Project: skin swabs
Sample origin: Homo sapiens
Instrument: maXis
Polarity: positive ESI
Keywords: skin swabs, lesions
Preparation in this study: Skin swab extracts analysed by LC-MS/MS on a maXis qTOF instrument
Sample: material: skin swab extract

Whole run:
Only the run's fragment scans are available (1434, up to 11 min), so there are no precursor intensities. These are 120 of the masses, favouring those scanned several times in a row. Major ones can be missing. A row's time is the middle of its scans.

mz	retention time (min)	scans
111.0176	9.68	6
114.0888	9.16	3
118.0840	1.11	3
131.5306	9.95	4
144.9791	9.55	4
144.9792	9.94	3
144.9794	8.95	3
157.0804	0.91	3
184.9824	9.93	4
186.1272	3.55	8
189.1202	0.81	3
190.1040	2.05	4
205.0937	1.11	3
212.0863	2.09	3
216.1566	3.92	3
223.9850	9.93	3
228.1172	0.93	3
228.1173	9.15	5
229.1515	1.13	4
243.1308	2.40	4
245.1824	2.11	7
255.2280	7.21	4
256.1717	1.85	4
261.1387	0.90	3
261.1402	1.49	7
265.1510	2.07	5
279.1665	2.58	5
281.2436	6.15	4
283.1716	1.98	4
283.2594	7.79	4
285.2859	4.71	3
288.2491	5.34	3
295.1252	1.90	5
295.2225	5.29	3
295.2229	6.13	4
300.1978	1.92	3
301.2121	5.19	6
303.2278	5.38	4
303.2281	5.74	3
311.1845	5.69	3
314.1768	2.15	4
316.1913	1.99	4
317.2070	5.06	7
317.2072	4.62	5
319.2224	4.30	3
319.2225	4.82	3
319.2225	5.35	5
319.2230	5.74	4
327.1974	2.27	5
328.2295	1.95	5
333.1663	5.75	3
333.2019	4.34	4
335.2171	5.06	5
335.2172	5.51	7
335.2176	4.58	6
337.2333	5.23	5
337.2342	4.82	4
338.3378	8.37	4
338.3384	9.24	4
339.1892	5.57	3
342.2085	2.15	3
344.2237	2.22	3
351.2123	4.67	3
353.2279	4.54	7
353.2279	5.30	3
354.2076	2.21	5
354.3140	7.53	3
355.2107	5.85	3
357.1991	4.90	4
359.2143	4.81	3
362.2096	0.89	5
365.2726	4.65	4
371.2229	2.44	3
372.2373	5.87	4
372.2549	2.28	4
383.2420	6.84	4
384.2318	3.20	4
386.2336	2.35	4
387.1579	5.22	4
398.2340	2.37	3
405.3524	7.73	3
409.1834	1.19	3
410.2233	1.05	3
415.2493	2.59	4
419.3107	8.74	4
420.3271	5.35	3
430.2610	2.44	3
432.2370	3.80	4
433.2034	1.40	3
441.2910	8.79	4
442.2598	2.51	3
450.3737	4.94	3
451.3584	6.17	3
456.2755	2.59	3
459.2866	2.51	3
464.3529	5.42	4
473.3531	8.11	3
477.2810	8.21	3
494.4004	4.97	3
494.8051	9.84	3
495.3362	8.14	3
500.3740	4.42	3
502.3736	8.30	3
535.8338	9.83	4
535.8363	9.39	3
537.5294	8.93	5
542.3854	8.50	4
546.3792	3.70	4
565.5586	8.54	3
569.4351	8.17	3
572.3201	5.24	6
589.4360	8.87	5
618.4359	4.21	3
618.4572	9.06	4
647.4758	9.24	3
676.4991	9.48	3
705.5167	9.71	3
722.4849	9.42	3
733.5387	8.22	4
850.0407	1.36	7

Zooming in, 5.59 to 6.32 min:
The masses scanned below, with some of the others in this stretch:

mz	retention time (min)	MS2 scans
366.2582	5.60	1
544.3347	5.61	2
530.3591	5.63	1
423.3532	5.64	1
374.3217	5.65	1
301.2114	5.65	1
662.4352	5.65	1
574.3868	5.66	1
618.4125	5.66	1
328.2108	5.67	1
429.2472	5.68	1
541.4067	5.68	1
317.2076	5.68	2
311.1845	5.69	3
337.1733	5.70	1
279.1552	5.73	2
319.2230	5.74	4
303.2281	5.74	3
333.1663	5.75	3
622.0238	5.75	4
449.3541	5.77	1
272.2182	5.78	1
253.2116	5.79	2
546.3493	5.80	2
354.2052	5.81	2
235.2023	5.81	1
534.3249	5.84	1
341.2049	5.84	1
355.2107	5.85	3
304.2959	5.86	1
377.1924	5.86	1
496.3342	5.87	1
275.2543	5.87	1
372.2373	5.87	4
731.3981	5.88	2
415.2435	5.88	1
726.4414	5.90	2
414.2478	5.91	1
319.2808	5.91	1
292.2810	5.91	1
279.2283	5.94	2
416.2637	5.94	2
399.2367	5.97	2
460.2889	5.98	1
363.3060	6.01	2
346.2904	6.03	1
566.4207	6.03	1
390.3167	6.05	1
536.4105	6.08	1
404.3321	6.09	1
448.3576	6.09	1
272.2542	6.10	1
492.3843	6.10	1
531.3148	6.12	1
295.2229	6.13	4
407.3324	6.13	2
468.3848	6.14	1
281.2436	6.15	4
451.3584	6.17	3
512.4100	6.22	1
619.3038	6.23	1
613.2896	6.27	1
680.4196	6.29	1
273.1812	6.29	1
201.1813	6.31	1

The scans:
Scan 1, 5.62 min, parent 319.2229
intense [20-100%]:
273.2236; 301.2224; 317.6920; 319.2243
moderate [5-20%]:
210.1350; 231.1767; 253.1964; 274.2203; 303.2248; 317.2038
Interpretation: Best ion formula, uncertain: C20H31O3+. This scan alone may not settle the call.

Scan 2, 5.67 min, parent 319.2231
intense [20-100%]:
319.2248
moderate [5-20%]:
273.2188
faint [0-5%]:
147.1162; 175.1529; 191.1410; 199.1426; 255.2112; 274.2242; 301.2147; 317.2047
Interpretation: Ion formula C20H31O3+; adduct and structure open. This scan alone may not settle the call. Estimated probability 0.96.
Peak formulas, by exact mass: m/z 147.1162 C11H15+ | m/z 191.1410 C13H19O+ | m/z 255.2112 C19H27+ (CH2O2 + H2O lost) | m/z 273.2188 C19H29O+ (CH2O2 lost) | m/z 301.2147 C20H29O2+ (H2O lost) | m/z 319.2248 C20H31O3+ (precursor)
Chance of each structure for C20H30O3 [M+H]+: Isosteviol, CC12CCC3C(CCC4C(C)(C(=O)O)CCCC34C)(CC1=O)C2 0.22 | not listed 0.78

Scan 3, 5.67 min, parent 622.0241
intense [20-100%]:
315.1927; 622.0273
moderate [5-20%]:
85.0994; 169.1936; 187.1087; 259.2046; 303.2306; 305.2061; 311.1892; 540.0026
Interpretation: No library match. Formula: undetermined. Small ions: 169.1936 C12H25+, 85.0994 C6H13+.

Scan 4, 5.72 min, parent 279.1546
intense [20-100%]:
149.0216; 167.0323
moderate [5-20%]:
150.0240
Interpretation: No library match. Formula candidates: C12H27N2OS2+, score 0.26.

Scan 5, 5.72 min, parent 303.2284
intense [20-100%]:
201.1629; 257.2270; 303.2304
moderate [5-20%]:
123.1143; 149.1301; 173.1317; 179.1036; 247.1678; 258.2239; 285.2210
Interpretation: Ion formula C20H31O2+; adduct and structure open. This scan alone may not settle the call. Estimated probability 0.97.
Peak formulas, by exact mass: m/z 173.1317 C13H17+ | m/z 201.1629 C15H21+ | m/z 247.1678 C16H23O2+ (C4H8 lost) | m/z 257.2270 C19H29+ (CH2O2 lost) | m/z 285.2210 C20H29O+ (H2O lost) | m/z 303.2304 C20H31O2+ (precursor)

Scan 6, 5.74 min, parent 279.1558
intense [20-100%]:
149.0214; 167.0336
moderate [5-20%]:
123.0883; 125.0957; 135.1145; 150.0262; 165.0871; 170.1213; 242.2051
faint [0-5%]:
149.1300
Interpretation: C16H23O4+; most likely C16H22O4 as [M+H]+. No structure assigned. This scan alone may not settle the call. Estimated probability 0.93.
Peak formulas, by exact mass: m/z 125.0957 C8H13O+ | m/z 149.0214 C8H5O3+ | m/z 167.0336 C8H7O4+
Chance of each structure for C16H22O4 [M+H]+: Dibutyl phthalate, CCCCOC(=O)c1ccccc1C(=O)OCCCC 0.10 | not listed 0.90

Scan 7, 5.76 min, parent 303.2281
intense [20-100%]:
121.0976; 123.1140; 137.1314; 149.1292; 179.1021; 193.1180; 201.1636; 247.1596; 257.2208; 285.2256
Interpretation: Best ion formula, uncertain: C20H31O2+. This scan alone may not settle the call. Some main peaks are unassigned, so the spectrum may be mixed.

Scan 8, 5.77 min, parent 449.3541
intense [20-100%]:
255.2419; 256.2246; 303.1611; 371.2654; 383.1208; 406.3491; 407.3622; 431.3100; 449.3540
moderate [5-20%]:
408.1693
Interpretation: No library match. Formula: undetermined. Mass differences fit HNCO to 406.3491.

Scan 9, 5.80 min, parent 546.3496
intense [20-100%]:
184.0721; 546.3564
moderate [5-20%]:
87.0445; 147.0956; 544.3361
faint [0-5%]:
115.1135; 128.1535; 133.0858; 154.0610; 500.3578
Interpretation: Tentatively the lipid LPC 20:3 (C28H52NO7P, [M+H]+). Estimated probability 0.56.
Peak formulas, by exact mass: m/z 87.0445 C4H7O2+ | m/z 154.0610 C4H13NO3P+ | m/z 184.0721 C5H15NO4P+ | m/z 546.3564 C28H53NO7P+ (precursor)

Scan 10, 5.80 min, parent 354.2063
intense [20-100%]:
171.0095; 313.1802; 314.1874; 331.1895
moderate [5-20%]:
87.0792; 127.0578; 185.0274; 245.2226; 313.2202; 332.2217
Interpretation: Best ion formula, uncertain: C20H29NNaO3+. Another ion of the same compound would help confirm this.

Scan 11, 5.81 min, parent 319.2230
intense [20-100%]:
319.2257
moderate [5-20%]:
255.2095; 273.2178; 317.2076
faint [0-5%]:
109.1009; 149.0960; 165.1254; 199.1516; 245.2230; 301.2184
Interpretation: C20H31O3+; most likely C20H30O3 as [M+H]+. No structure assigned. This scan alone may not settle the call. Estimated probability 0.78.
Peak formulas, by exact mass: m/z 109.1009 C8H13+ | m/z 149.0960 C10H13O+ | m/z 165.1254 C11H17O+ | m/z 255.2095 C19H27+ (CH2O2 + H2O lost) | m/z 273.2178 C19H29O+ (CH2O2 lost) | m/z 301.2184 C20H29O2+ (H2O lost) | m/z 319.2257 C20H31O3+ (precursor)
Chance of each structure for C20H30O3 [M+H]+: Steviol, C=C1CC23CCC4C(C)(C(=O)O)CCCC4(C)C2CCC1(O)C3 0.40 | Isosteviol, CC12CCC3C(CCC4C(C)(C(=O)O)CCCC34C)(CC1=O)C2 0.22 | 7alpha-Hydroxykaur-16-en-19-oic acid, C=C1CC23CC1CCC2C1(C)CCCC(C)(C(=O)O)C1CC3O 0.06 | not listed 0.32

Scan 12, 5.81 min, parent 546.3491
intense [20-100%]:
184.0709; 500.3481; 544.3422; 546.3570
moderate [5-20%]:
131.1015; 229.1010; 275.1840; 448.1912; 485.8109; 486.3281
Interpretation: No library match. Formula candidates: C26H54NNaO7P+, score 0.17. Mass differences fit C2H4O2 to 486.3281.

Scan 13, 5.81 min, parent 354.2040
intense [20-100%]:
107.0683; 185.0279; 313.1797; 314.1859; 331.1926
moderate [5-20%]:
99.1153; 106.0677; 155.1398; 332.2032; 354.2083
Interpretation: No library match. Formula: undetermined. Small ions: 107.0683 C4H11O3+, 99.1153 C7H15+.

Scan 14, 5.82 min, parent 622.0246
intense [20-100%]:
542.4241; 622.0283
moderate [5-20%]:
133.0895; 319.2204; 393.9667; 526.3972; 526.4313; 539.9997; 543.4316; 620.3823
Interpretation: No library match. Formula: undetermined.

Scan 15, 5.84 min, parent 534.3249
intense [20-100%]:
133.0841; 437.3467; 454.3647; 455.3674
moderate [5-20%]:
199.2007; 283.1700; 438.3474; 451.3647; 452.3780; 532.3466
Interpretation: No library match. Formula: undetermined.

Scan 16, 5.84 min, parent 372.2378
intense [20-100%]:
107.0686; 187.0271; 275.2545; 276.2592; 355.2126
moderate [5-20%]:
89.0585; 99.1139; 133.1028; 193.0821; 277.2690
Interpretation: Tentatively 2-(2-dodecoxyethoxy)ethyl hydrogen sulfate, CCCCCCCCCCCCOCCOCCOS(=O)(=O)O or a related isomer (C16H34O6S, [M+NH4]+). Estimated probability 0.64. Likely class: Organic sulfuric acids and derivatives.
Peak formulas, by exact mass: m/z 89.0585 C4H9O2+ | m/z 107.0686 C4H11O3+ | m/z 187.0271 C4H11O6S+ | m/z 275.2545 C16H35O3+ (H3NO3S lost) | m/z 355.2126 C16H35O6S+ (NH3 lost)

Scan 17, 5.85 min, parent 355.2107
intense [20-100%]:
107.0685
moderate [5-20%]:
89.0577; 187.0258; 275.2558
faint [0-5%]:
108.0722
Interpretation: Appears at about the same time as scan 16, and together they fit one molecule, C16H34O6S, as [M+NH4]+ there and [M+H]+ here. [M+H]+ of C16H34O6S; probably 2-(2-dodecoxyethoxy)ethyl hydrogen sulfate, CCCCCCCCCCCCOCCOCCOS(=O)(=O)O or a near isomer. Estimated probability 0.76. Likely class: Organic sulfuric acids and derivatives.
Peak formulas, by exact mass: m/z 89.0577 C4H9O2+ | m/z 107.0685 C4H11O3+ | m/z 187.0258 C4H11O6S+ | m/z 275.2558 C16H35O3+ (SO3 lost)

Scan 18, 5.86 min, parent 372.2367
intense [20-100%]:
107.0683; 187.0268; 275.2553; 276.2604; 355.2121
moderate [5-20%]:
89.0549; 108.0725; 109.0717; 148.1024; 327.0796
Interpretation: Elutes with scan 17, and together they fit one molecule, C16H34O6S, as [M+H]+ there and [M+NH4]+ here. Tentatively 2-(2-dodecoxyethoxy)ethyl hydrogen sulfate, CCCCCCCCCCCCOCCOCCOS(=O)(=O)O or a related isomer (C16H34O6S, [M+NH4]+). Estimated probability 0.65.
Peak formulas, by exact mass: m/z 107.0683 C4H11O3+ | m/z 187.0268 C4H11O6S+ | m/z 275.2553 C16H35O3+ (H3NO3S lost) | m/z 355.2121 C16H35O6S+ (NH3 lost)

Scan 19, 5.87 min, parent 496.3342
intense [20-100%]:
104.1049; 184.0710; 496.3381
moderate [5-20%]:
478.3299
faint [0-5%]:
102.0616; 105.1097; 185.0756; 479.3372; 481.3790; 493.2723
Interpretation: Best ion formula, uncertain: C24H51NO7P+. This scan alone may not settle the call. Estimated probability 0.89.
Peak formulas, by exact mass: m/z 104.1049 C5H14NO+ | m/z 184.0710 C5H15NO4P+ | m/z 478.3299 C24H49NO6P+ (H2O lost) | m/z 496.3381 C24H51NO7P+ (precursor)

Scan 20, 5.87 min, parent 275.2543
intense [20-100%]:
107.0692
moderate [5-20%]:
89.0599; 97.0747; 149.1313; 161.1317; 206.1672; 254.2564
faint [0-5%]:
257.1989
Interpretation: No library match. Formula: undetermined. Small ions: 107.0692 C4H11O3+.

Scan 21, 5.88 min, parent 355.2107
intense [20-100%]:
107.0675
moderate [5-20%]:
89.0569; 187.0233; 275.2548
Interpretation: Comes out with scan 16, and together they fit one molecule, C16H34O6S, as [M+NH4]+ there and [M+H]+ here. That would make the ion C16H35O6S+.

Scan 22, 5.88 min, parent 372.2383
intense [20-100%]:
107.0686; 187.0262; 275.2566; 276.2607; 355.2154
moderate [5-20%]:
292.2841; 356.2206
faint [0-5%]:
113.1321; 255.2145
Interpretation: Elutes with scan 17, and together they fit one molecule, C16H34O6S, as [M+H]+ there and [M+NH4]+ here. Tentatively 2-(2-dodecoxyethoxy)ethyl hydrogen sulfate, CCCCCCCCCCCCOCCOCCOS(=O)(=O)O or a related isomer (C16H34O6S, [M+NH4]+). Estimated probability 0.66.
Peak formulas, by exact mass: m/z 107.0686 C4H11O3+ | m/z 113.1321 C8H17+ | m/z 187.0262 C4H11O6S+ | m/z 275.2566 C16H35O3+ (H3NO3S lost) | m/z 355.2154 C16H35O6S+ (NH3 lost)

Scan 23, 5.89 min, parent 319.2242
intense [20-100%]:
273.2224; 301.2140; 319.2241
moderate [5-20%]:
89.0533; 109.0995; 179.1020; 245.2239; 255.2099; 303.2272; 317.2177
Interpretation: Best ion formula, uncertain: C20H31O3+.

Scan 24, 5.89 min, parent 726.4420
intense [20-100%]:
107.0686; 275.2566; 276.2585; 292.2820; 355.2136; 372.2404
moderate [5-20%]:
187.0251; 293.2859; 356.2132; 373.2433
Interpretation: Appears at about the same time as scan 17, and the two masses fit one molecule, C16H34O6S, as [M+H]+ there and [2M+NH4]+ here. That would make the ion C32H72NO12S2+.
Peak formulas, by exact mass: m/z 107.0686 C4H11O3+ | m/z 275.2566 C16H35O3+

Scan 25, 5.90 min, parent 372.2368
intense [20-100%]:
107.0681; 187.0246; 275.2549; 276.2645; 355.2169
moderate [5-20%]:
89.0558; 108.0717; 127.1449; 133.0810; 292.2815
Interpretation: Appears at about the same time as scan 17, and the two masses fit one molecule, C16H34O6S, as [M+H]+ there and [M+NH4]+ here. Going by this scan only: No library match. Formula: undetermined. Mass differences fit SO3 to 292.2815.

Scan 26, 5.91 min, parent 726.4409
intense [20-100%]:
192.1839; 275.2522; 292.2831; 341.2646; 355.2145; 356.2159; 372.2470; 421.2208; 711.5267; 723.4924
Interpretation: Comes out with scan 17, and the two masses fit one molecule, C16H34O6S, as [M+H]+ there and [2M+NH4]+ here. The ion is then C32H72NO12S2+.

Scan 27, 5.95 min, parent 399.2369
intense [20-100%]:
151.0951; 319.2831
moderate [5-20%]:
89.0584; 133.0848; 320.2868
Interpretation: Tentatively 2-[2-(2-dodecoxyethoxy)ethoxy]ethyl hydrogen sulfate, CCCCCCCCCCCCOCCOCCOCCOS(=O)(=O)O or a related isomer (C18H38O7S, [M+H]+). Estimated probability 0.56.
Peak formulas, by exact mass: m/z 89.0584 C4H9O2+ | m/z 133.0848 C6H13O3+ | m/z 151.0951 C6H15O4+ | m/z 319.2831 C18H39O4+ (SO3 lost)

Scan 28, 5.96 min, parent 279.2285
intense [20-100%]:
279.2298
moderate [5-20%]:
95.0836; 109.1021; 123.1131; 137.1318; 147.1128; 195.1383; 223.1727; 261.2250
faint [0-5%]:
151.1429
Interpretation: Ion formula C18H31O2+; adduct and structure open. This scan alone may not settle the call.

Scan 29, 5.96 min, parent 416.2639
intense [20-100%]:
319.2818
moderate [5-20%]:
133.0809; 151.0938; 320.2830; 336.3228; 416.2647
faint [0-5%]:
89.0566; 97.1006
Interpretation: Appears at about the same time as scan 27, and the two masses fit one molecule, C18H38O7S, as [M+H]+ there and [M+NH4]+ here. Tentatively 2-[2-(2-dodecoxyethoxy)ethoxy]ethyl hydrogen sulfate, CCCCCCCCCCCCOCCOCCOCCOS(=O)(=O)O or a related isomer (C18H38O7S, [M+NH4]+). This scan alone may not settle the call. Estimated probability 0.58.
Peak formulas, by exact mass: m/z 97.1006 C7H13+ | m/z 319.2818 C18H39O4+ (H3NO3S lost) | m/z 416.2647 C18H42NO7S+ (precursor)

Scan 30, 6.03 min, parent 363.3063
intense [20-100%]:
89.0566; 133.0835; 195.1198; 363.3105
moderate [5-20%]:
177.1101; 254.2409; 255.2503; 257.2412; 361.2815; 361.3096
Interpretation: Best ion formula, uncertain: C20H43O5+. This scan alone may not settle the call. Some main peaks are unassigned, so the spectrum may be mixed.

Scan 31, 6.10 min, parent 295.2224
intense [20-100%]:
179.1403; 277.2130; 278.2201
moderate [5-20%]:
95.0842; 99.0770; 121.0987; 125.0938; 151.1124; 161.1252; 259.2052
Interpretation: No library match. Formula candidates: C13H31N2O5+, score 0.12. Mass differences fit H2O to 277.2130.

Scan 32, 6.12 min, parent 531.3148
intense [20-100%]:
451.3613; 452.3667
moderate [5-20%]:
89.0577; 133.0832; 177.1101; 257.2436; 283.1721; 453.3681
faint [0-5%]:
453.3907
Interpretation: Tentatively CCCCCCCCCCCCOCCOCCOCCOCCOCCOCCOS(=O)(=O)O or a related isomer (C24H50O10S, [M+H]+). Estimated probability 0.66.
Peak formulas, by exact mass: m/z 89.0577 C4H9O2+ | m/z 177.1101 C8H17O4+ | m/z 451.3613 C24H51O7+ (SO3 lost)

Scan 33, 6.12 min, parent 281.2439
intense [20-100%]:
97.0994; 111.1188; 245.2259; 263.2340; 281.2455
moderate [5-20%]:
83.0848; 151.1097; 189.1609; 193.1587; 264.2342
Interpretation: C18H33O2+; most likely C18H32O2 as [M+H]+. No structure assigned. Estimated probability 0.70.
Peak formulas, by exact mass: m/z 83.0848 C6H11+ | m/z 97.0994 C7H13+ | m/z 151.1097 C10H15O+ | m/z 193.1587 C13H21O+ (C5H12O lost) | m/z 245.2259 C18H29+ (2 H2O lost) | m/z 263.2340 C18H31O+ (H2O lost) | m/z 281.2455 C18H33O2+ (precursor)

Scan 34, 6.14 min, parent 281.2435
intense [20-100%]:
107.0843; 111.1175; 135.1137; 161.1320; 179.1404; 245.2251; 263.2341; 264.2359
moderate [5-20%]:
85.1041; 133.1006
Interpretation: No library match. Formula: undetermined. Mass differences fit H2O to 263.2341.

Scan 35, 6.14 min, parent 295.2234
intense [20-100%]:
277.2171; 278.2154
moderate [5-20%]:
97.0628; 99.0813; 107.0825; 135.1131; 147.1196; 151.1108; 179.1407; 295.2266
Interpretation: Ion formula C18H31O3+; adduct and structure open. This scan alone may not settle the call. Estimated probability 0.97.
Peak formulas, by exact mass: m/z 97.0628 C6H9O+ | m/z 99.0813 C6H11O+ | m/z 151.1108 C10H15O+ | m/z 179.1407 C12H19O+ | m/z 277.2171 C18H29O2+ (H2O lost) | m/z 295.2266 C18H31O3+ (precursor)

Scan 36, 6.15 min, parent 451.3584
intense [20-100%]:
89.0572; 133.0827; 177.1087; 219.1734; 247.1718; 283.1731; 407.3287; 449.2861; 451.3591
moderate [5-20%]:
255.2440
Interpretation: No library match. Formula: undetermined.

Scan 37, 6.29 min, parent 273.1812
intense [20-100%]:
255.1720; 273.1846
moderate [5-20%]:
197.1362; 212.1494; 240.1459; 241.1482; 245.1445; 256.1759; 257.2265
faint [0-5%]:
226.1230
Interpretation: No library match. Formula candidates: C13H25N2O4+, score 0.76. Top candidate: [M+H]+ of C13H24N2O4. Mass differences fit H2O to 255.1720.

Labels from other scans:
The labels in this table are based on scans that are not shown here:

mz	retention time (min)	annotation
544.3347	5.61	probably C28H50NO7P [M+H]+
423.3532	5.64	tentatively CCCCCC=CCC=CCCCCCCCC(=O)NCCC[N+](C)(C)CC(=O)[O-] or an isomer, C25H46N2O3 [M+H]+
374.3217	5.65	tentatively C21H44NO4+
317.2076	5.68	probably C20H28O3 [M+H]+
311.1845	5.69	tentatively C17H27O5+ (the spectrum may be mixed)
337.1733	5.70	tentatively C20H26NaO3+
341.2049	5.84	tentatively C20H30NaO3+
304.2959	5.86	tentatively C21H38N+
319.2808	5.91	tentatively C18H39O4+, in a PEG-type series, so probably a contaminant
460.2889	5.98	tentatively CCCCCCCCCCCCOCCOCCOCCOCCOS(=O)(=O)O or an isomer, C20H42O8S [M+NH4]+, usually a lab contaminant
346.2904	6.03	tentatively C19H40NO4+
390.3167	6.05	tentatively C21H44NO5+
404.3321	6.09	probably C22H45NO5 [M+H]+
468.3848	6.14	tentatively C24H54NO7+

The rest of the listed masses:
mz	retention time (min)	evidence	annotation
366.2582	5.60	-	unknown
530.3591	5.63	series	probably an ethoxylated polymer, in a series 44.026 Da apart in neutral mass
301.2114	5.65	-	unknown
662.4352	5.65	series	probably an ethoxylated polymer, in a series 44.026 Da apart in neutral mass
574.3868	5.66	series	probably an ethoxylated polymer, in a series 44.026 Da apart in neutral mass
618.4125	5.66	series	probably an ethoxylated polymer, in a series 44.026 Da apart in neutral mass
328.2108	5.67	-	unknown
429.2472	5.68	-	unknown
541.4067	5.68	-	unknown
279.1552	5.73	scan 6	probably C16H22O4 [M+H]+
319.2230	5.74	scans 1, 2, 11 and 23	probably C20H30O3 [M+H]+
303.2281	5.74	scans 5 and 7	probably C20H31O2+
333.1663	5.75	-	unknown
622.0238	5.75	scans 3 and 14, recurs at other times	unknown (perhaps background, or a peak's tail)
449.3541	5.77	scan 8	unknown
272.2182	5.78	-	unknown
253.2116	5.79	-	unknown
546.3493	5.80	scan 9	tentatively LPC 20:3, C28H52NO7P [M+H]+
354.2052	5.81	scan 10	tentatively C20H29NNaO3+
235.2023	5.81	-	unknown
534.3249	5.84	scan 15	unknown
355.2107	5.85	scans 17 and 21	likely 2-(2-dodecoxyethoxy)ethyl hydrogen sulfate or an isomer, C16H34O6S [M+H]+, usually a lab contaminant
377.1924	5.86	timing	probably [M+Na]+ of the molecule that gives 355.2107 (likely 2-(2-dodecoxyethoxy)ethyl hydrogen sulfate or an isomer), usually a lab contaminant
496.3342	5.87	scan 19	tentatively C24H51NO7P+
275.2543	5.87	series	probably an ethoxylated polymer, in a series 44.026 Da apart in neutral mass
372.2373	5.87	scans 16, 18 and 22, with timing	probably [M+NH4]+ of the molecule that gives 355.2107 (likely 2-(2-dodecoxyethoxy)ethyl hydrogen sulfate or an isomer), usually a lab contaminant
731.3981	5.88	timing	probably [2M+Na]+ of the molecule that gives 355.2107 (likely 2-(2-dodecoxyethoxy)ethyl hydrogen sulfate or an isomer), usually a lab contaminant
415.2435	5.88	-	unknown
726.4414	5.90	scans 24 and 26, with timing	probably [2M+NH4]+ of the molecule that gives 355.2107 (likely 2-(2-dodecoxyethoxy)ethyl hydrogen sulfate or an isomer), usually a lab contaminant
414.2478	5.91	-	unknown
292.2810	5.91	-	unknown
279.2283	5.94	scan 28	probably C18H31O2+
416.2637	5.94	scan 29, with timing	probably [M+NH4]+ of the molecule that gives 399.2367 (C18H38O7S), usually a lab contaminant
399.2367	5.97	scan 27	tentatively 2-[2-(2-dodecoxyethoxy)ethoxy]ethyl hydrogen sulfate or an isomer, C18H38O7S [M+H]+, usually a lab contaminant
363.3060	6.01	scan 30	tentatively C20H43O5+ (the spectrum may be mixed), in a PEG-type series, so probably a contaminant
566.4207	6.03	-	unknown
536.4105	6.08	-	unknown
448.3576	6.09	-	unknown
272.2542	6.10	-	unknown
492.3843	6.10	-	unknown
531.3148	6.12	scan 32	tentatively CCCCCCCCCCCCOCCOCCOCCOCCOCCOCCOS(=O)(=O)O or an isomer, C24H50O10S [M+H]+, usually a lab contaminant
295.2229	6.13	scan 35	probably C18H31O3+
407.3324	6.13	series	probably an ethoxylated polymer, in a series 44.026 Da apart in neutral mass
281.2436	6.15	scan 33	probably C18H32O2 [M+H]+
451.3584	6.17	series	probably an ethoxylated polymer, in a series 44.026 Da apart in neutral mass
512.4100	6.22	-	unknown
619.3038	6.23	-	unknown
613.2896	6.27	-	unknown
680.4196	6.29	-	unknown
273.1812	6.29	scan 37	unknown
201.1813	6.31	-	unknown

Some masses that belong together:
- At 5.85 min, 5 masses probably come from one molecule, likely 2-(2-dodecoxyethoxy)ethyl hydrogen sulfate or an isomer (C16H34O6S), usually a lab contaminant: 355.2107 [M+H]+, 377.1924 [M+Na]+, 372.2373 [M+NH4]+, 731.3981 [2M+Na]+ and 726.4414 [2M+NH4]+.
- At 5.97 min, 2 masses probably come from one molecule, tentatively 2-[2-(2-dodecoxyethoxy)ethoxy]ethyl hydrogen sulfate or an isomer (C18H38O7S), usually a lab contaminant: 399.2367 [M+H]+ and 416.2637 [M+NH4]+.